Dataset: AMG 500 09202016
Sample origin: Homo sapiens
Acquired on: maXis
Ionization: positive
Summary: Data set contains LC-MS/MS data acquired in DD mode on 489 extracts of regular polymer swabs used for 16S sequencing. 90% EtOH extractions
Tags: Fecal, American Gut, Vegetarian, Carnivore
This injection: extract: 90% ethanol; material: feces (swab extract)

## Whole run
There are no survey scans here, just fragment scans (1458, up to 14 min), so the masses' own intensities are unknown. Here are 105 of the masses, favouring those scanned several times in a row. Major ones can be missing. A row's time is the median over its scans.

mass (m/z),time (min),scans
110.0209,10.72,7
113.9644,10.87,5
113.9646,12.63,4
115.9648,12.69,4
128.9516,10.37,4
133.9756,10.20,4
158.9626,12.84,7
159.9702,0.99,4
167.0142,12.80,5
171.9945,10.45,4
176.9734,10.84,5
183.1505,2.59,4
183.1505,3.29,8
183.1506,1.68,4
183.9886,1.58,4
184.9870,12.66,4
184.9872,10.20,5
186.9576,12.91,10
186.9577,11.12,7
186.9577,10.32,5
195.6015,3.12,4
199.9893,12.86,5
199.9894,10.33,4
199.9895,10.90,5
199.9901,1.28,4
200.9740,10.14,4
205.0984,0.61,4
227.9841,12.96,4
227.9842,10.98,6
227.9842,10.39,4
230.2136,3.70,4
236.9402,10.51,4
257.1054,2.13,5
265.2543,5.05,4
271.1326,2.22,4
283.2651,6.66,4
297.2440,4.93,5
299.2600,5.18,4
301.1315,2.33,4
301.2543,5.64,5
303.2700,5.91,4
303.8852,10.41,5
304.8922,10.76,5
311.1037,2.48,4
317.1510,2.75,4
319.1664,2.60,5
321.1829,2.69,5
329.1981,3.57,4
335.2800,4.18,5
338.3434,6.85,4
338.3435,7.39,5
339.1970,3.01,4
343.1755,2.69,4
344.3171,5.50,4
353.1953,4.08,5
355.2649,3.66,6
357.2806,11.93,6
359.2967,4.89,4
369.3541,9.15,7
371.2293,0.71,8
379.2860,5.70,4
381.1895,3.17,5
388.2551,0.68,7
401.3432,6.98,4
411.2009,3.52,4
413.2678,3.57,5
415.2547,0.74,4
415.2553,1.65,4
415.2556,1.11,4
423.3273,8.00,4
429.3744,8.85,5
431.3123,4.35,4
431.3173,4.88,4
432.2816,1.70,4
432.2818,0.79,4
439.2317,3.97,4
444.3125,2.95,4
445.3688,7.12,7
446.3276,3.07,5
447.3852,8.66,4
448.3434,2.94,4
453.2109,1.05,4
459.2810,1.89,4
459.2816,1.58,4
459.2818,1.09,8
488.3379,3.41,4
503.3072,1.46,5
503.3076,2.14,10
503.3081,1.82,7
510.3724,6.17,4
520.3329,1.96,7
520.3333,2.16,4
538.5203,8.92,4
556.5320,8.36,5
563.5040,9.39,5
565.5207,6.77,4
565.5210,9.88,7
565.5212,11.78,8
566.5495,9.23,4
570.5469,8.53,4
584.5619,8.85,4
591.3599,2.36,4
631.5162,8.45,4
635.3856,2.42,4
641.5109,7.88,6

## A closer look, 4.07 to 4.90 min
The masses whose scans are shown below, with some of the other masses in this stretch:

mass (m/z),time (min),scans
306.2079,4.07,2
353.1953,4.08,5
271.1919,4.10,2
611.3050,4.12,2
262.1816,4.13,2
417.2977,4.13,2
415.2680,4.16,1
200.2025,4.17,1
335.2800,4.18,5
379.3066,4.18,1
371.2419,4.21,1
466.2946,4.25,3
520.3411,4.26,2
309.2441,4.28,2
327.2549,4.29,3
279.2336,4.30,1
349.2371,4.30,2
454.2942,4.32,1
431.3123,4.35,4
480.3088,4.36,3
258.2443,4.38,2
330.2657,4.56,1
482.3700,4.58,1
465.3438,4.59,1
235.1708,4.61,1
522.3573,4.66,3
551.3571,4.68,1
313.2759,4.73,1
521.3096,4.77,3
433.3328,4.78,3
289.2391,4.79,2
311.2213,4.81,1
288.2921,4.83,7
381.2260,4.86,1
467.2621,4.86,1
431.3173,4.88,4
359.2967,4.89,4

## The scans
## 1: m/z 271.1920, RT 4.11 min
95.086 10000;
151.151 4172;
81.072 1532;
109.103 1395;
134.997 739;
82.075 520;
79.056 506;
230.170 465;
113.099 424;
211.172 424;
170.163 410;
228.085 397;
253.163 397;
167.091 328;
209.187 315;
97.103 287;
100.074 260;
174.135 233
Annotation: Composition C15H27O4+; not identified further. This scan alone may not settle the call.
Peaks: m/z 211.172 C13H23O2+ (loss of C2H4O2); m/z 109.103 C8H13+ (loss of C7H14O4); m/z 95.086 C7H11+ (loss of C8H16O4)

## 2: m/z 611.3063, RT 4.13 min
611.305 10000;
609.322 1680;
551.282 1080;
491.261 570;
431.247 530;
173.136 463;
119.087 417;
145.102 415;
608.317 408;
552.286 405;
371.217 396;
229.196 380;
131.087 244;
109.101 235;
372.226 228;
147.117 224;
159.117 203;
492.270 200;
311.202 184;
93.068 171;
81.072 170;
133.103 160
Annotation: Fragments with one fitting formula: 145.102 C11H13+, 131.087 C10H11+, 119.087 C9H11+. No formula scored well. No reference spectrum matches.

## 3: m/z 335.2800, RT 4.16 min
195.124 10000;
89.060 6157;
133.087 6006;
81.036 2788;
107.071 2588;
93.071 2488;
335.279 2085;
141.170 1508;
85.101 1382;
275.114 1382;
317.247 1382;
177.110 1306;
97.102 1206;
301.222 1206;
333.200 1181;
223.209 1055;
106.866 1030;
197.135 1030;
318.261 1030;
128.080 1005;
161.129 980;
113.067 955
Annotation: [M+H]+ of C18H38O5; a weak lead is 2-[2-[2-(2-decoxyethoxy)ethoxy]ethoxy]ethanol, CCCCCCCCCCOCCOCCOCCOCCO or something close to it. Class: Organooxygen compounds. This scan alone may not settle the call.
Peaks: m/z 335.279 C18H39O5+ precursor; m/z 223.209 C15H27O+; m/z 195.124 C8H19O5+ (loss of C10H20); m/z 107.071 C4H11O3+; m/z 97.102 C7H13+; m/z 93.071 C7H9+; m/z 85.101 C6H13+

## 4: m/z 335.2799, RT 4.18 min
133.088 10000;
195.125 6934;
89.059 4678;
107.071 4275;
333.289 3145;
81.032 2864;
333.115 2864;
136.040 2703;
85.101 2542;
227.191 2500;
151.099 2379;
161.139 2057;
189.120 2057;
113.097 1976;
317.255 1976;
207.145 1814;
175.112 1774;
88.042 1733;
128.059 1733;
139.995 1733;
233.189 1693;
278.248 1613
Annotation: Composition C18H39O5+; not identified further. This scan alone may not settle the call.

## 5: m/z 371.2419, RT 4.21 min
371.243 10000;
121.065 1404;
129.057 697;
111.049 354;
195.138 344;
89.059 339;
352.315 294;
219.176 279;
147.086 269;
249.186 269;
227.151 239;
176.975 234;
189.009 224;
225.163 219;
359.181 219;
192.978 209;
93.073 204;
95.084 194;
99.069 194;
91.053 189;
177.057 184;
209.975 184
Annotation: Fragments with one fitting formula: 89.059 C4H9O2+. Commonly read as 89.059 (polyethylene glycol unit), though other structures fit. No formula scored well. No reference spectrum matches.

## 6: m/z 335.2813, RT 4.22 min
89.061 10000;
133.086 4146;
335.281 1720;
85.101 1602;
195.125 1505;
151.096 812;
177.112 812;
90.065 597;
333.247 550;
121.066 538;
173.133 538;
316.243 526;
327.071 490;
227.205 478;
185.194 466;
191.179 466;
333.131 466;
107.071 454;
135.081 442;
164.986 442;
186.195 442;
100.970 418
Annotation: [M+H]+ of C18H38O5; a weak lead is 2-[2-[2-(2-decoxyethoxy)ethoxy]ethoxy]ethanol, CCCCCCCCCCOCCOCCOCCOCCO or something close to it.
Peaks: m/z 335.281 C18H39O5+ precursor; m/z 195.125 C8H19O5+ (loss of C10H20); m/z 173.133 C13H17+; m/z 151.096 C6H15O4+ (loss of C12H24O); m/z 135.081 C9H11O+; m/z 121.066 C8H9O+; m/z 107.071 C4H11O3+; m/z 85.101 C6H13+

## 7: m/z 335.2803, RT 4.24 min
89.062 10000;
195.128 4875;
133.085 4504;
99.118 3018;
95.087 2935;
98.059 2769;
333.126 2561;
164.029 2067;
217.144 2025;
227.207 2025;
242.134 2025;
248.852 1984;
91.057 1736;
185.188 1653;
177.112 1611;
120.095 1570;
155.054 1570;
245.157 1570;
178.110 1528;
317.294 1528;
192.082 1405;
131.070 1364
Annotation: Composition C18H39O5+; not identified further. This scan alone may not settle the call. Much of the strong signal is not assigned to this ion.

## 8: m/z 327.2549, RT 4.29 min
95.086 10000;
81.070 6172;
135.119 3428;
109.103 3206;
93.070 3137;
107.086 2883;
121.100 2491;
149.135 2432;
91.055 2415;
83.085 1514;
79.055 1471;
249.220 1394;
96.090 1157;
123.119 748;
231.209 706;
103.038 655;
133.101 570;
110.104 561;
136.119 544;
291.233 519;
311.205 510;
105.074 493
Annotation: Likely formula C19H34O4 ([M+H]+, ion C19H35O4+). Class: Fatty Acyls.
Peaks: m/z 291.233 C19H31O2+ (loss of 2 H2O); m/z 133.101 C10H13+; m/z 123.119 C9H15+; m/z 109.103 C8H13+; m/z 107.086 C8H11+; m/z 103.038 C4H7O3+; m/z 95.086 C7H11+; m/z 93.070 C7H9+; m/z 91.055 C7H7+; m/z 83.085 C6H11+; m/z 81.070 C6H9+; m/z 79.055 C6H7+

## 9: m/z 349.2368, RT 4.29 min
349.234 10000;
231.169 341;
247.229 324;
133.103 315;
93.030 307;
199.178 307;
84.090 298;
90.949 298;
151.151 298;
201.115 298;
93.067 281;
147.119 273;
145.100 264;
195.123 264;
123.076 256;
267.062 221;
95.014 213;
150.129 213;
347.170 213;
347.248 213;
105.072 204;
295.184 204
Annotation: Appears at about the same time as scan 8, and the two masses fit one molecule, C19H34O4, as [M+H]+ there and [M+Na]+ here. The ion is then C19H34NaO4+.

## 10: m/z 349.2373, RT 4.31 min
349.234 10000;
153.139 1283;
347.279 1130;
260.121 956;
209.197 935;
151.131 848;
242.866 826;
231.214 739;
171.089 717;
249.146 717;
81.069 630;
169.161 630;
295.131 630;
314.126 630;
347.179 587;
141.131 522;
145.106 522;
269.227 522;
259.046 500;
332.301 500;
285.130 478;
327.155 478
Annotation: Elutes with scan 8, and together they fit one molecule, C19H34O4, as [M+H]+ there and [M+Na]+ here. The ion is then C19H34NaO4+.

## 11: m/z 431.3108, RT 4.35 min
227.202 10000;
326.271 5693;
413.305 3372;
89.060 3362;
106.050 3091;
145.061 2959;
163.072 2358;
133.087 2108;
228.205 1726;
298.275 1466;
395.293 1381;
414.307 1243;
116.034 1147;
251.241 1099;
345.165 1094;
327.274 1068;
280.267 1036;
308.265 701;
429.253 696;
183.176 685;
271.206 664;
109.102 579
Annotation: Likely formula C22H42N2O6 ([M+H]+, ion C22H43N2O6+). Class: Carboxylic acids and derivatives. This scan alone may not settle the call.
Peaks: m/z 413.305 C22H41N2O5+ (loss of H2O); m/z 395.293 C22H39N2O4+ (loss of 2 H2O); m/z 326.271 C19H36NO3+ (loss of C3H7NO3); m/z 298.275 C18H36NO2+ (loss of C4H7NO4); m/z 280.267 C18H34NO+ (loss of C4H9NO5); m/z 271.206 C19H27O+; m/z 251.241 C17H31O+ (loss of C5H12N2O5); m/z 227.202 C14H27O2+; m/z 183.176 C12H23O+; m/z 163.072 C5H11N2O4+; m/z 145.061 C5H9N2O3+; m/z 116.034 C4H6NO3+; m/z 109.102 C8H13+; m/z 106.050 C3H8NO3+
Ranked candidates for C22H42N2O6 [M+H]+: 0.17 N-3-hydroxy-13-methyl-hexadecanoyl glycyl-serine, CC(C)CCCCCCCCCCCC(O)CC(=O)NCC(=O)NC(CO)C(=O)O; 0.04 CCCCCCCCCCCCCCC(O)CC(=O)NCC(=O)NC(CO)C(=O)O (in silico); 0.79 other

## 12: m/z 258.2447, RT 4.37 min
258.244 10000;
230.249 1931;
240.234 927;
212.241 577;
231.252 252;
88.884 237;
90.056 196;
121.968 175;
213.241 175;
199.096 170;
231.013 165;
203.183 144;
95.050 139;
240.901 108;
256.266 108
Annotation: Composition C15H32NO2+; not identified further. This scan alone may not settle the call.
Peaks: m/z 258.244 C15H32NO2+ precursor; m/z 240.234 C15H30NO+ (loss of H2O); m/z 230.249 C14H32NO+ (loss of CO); m/z 95.050 C6H7O+; m/z 90.056 C3H8NO2+ (loss of C12H24)

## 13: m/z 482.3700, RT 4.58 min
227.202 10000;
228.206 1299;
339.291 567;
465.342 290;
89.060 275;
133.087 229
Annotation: [M+NH4]+ of C24H48O8; probably CCCCCCCCCCCC(=O)OCCOCCOCCOCCOCCOCCO or a near isomer.
Peaks: m/z 339.291 C21H39O3+; m/z 227.202 C14H27O2+

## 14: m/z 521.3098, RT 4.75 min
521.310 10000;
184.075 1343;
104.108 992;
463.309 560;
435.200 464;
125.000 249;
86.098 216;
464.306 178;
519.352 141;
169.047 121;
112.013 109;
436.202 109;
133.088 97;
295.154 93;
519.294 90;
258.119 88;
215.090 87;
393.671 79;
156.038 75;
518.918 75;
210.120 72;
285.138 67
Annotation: Fragments with one fitting formula: 104.108 C5H14NO+, 86.098 C5H12N+. Commonly read as 104.108 (choline), though other structures fit. No formula scored well. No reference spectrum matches.

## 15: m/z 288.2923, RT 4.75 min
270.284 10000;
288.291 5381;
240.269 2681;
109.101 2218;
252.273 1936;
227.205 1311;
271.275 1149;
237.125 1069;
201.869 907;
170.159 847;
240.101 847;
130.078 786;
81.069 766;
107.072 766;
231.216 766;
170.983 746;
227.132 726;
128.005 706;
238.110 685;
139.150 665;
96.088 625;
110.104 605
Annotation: Tentative composition C17H38NO2+.

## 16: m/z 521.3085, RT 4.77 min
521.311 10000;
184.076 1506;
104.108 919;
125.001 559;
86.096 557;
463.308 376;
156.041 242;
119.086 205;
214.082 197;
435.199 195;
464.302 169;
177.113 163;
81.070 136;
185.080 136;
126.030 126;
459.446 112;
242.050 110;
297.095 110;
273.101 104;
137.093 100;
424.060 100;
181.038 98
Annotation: Fragments with one fitting formula: 104.108 C5H14NO+, 86.096 C5H12N+. Commonly read as 104.108 (choline), though other structures fit. No formula scored well. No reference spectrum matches.

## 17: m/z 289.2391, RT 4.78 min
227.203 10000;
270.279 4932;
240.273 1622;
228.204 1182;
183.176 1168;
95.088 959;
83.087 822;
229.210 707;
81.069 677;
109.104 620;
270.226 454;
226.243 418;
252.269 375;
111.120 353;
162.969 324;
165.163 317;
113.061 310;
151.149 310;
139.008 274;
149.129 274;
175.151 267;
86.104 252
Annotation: Tentative composition C16H33O4+. This scan alone may not settle the call.
Peaks: m/z 227.203 C14H27O2+ (loss of C2H6O2); m/z 183.176 C12H23O+ (loss of C4H10O3); m/z 83.087 C6H11+
Ranked candidates for C16H32O4 [M+H]+: 0.24 Diethylene glycol monolaurate, CCCCCCCCCCCC(=O)OCCOCCO; 0.03 2-(1-hydroxyethoxy)ethyl 2-ethyl-5,6,6-trimethylheptanoate, CCC(CCC(C)C(C)(C)C)C(=O)OCCOC(C)O; 0.73 other

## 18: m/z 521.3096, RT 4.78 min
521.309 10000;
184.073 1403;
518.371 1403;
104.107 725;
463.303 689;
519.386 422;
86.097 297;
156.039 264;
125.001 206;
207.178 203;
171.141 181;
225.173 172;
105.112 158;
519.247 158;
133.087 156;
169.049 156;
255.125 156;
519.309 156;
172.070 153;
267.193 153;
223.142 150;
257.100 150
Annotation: Fragments with one fitting formula: 104.107 C5H14NO+, 86.097 C5H12N+. Commonly read as 104.107 (choline), though other structures fit. No formula scored well. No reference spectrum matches.

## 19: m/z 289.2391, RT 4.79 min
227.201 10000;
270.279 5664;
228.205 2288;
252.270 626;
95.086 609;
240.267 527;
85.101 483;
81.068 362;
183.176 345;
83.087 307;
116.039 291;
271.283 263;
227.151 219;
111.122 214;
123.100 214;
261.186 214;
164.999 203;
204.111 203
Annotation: Tentative composition C16H33O4+. This scan alone may not settle the call.
Peaks: m/z 227.201 C14H27O2+ (loss of C2H6O2); m/z 95.086 C7H11+; m/z 85.101 C6H13+
Ranked candidates for C16H32O4 [M+H]+: 0.24 Diethylene glycol monolaurate, CCCCCCCCCCCC(=O)OCCOCCO; 0.03 2-(1-hydroxyethoxy)ethyl 2-ethyl-5,6,6-trimethylheptanoate, CCC(CCC(C)C(C)(C)C)C(=O)OCCOC(C)O; 0.73 other

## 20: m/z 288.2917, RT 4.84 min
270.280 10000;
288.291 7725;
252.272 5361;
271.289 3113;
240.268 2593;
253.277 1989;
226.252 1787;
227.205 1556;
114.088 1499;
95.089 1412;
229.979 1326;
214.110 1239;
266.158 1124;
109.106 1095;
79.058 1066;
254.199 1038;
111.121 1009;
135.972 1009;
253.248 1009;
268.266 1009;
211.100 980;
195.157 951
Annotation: Tentative composition C17H38NO2+.

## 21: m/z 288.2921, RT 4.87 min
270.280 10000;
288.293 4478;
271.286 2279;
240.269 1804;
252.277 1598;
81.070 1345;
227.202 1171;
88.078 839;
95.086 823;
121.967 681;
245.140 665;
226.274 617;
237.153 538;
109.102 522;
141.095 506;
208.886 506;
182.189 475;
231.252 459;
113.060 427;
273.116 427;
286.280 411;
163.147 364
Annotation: Tentative composition C17H38NO2+.
Peaks: m/z 288.293 C17H38NO2+ precursor; m/z 270.280 C17H36NO+ (loss of H2O); m/z 240.269 C16H34N+ (loss of CH4O2); m/z 109.102 C8H13+; m/z 95.086 C7H11+; m/z 81.070 C6H9+

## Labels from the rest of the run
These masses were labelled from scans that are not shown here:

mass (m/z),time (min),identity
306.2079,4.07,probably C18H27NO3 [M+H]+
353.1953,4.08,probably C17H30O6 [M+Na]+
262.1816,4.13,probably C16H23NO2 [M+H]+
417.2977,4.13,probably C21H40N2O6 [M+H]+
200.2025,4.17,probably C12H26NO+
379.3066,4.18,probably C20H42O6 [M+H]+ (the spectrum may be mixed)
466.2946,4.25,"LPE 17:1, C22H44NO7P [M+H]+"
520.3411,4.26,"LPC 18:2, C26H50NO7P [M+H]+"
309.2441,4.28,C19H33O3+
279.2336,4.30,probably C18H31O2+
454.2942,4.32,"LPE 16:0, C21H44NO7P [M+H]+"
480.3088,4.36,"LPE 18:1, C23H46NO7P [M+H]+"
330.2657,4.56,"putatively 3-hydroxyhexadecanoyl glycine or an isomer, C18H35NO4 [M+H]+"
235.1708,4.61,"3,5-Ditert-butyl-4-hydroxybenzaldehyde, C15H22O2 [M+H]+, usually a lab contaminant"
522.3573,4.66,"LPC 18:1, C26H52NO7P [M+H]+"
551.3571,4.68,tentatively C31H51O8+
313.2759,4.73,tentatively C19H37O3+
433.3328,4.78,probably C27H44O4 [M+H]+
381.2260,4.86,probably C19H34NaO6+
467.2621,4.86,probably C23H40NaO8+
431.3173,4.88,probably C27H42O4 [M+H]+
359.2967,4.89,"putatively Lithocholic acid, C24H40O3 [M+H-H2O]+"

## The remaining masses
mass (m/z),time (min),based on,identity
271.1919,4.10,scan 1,probably C15H27O4+
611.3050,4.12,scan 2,not assigned
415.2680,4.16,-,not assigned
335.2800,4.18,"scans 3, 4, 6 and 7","tentatively 2-[2-[2-(2-decoxyethoxy)ethoxy]ethoxy]ethanol or an isomer, C18H38O5 [M+H]+, usually a lab contaminant"
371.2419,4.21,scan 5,not assigned
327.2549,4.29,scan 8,probably C19H34O4 [M+H]+
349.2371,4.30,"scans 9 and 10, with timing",probably [M+Na]+ of the molecule that gives 327.2549 (C19H34O4)
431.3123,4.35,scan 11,probably C22H42N2O6 [M+H]+
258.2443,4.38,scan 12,probably C15H32NO2+
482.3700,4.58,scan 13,"likely CCCCCCCCCCCC(=O)OCCOCCOCCOCCOCCOCCO or an isomer, C24H48O8 [M+NH4]+, usually a lab contaminant"
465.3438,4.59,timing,"probably [M+H]+ of the molecule that gives 482.3700 (likely CCCCCCCCCCCC(=O)OCCOCCOCCOCCOCCOCCO or an isomer), usually a lab contaminant"
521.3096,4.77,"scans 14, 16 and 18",not assigned
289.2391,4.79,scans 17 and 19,tentatively C16H33O4+
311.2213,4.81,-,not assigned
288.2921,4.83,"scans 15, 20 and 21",tentatively C17H38NO2+

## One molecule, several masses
- At 4.29 min, 2 masses probably come from one molecule, C19H34O4: 327.2549 [M+H]+ and 349.2371 [M+Na]+.
- At 4.58 min, 2 masses probably come from one molecule, likely CCCCCCCCCCCC(=O)OCCOCCOCCOCCOCCOCCO or an isomer (C24H48O8), usually a lab contaminant: 482.3700 [M+NH4]+ and 465.3438 [M+H]+.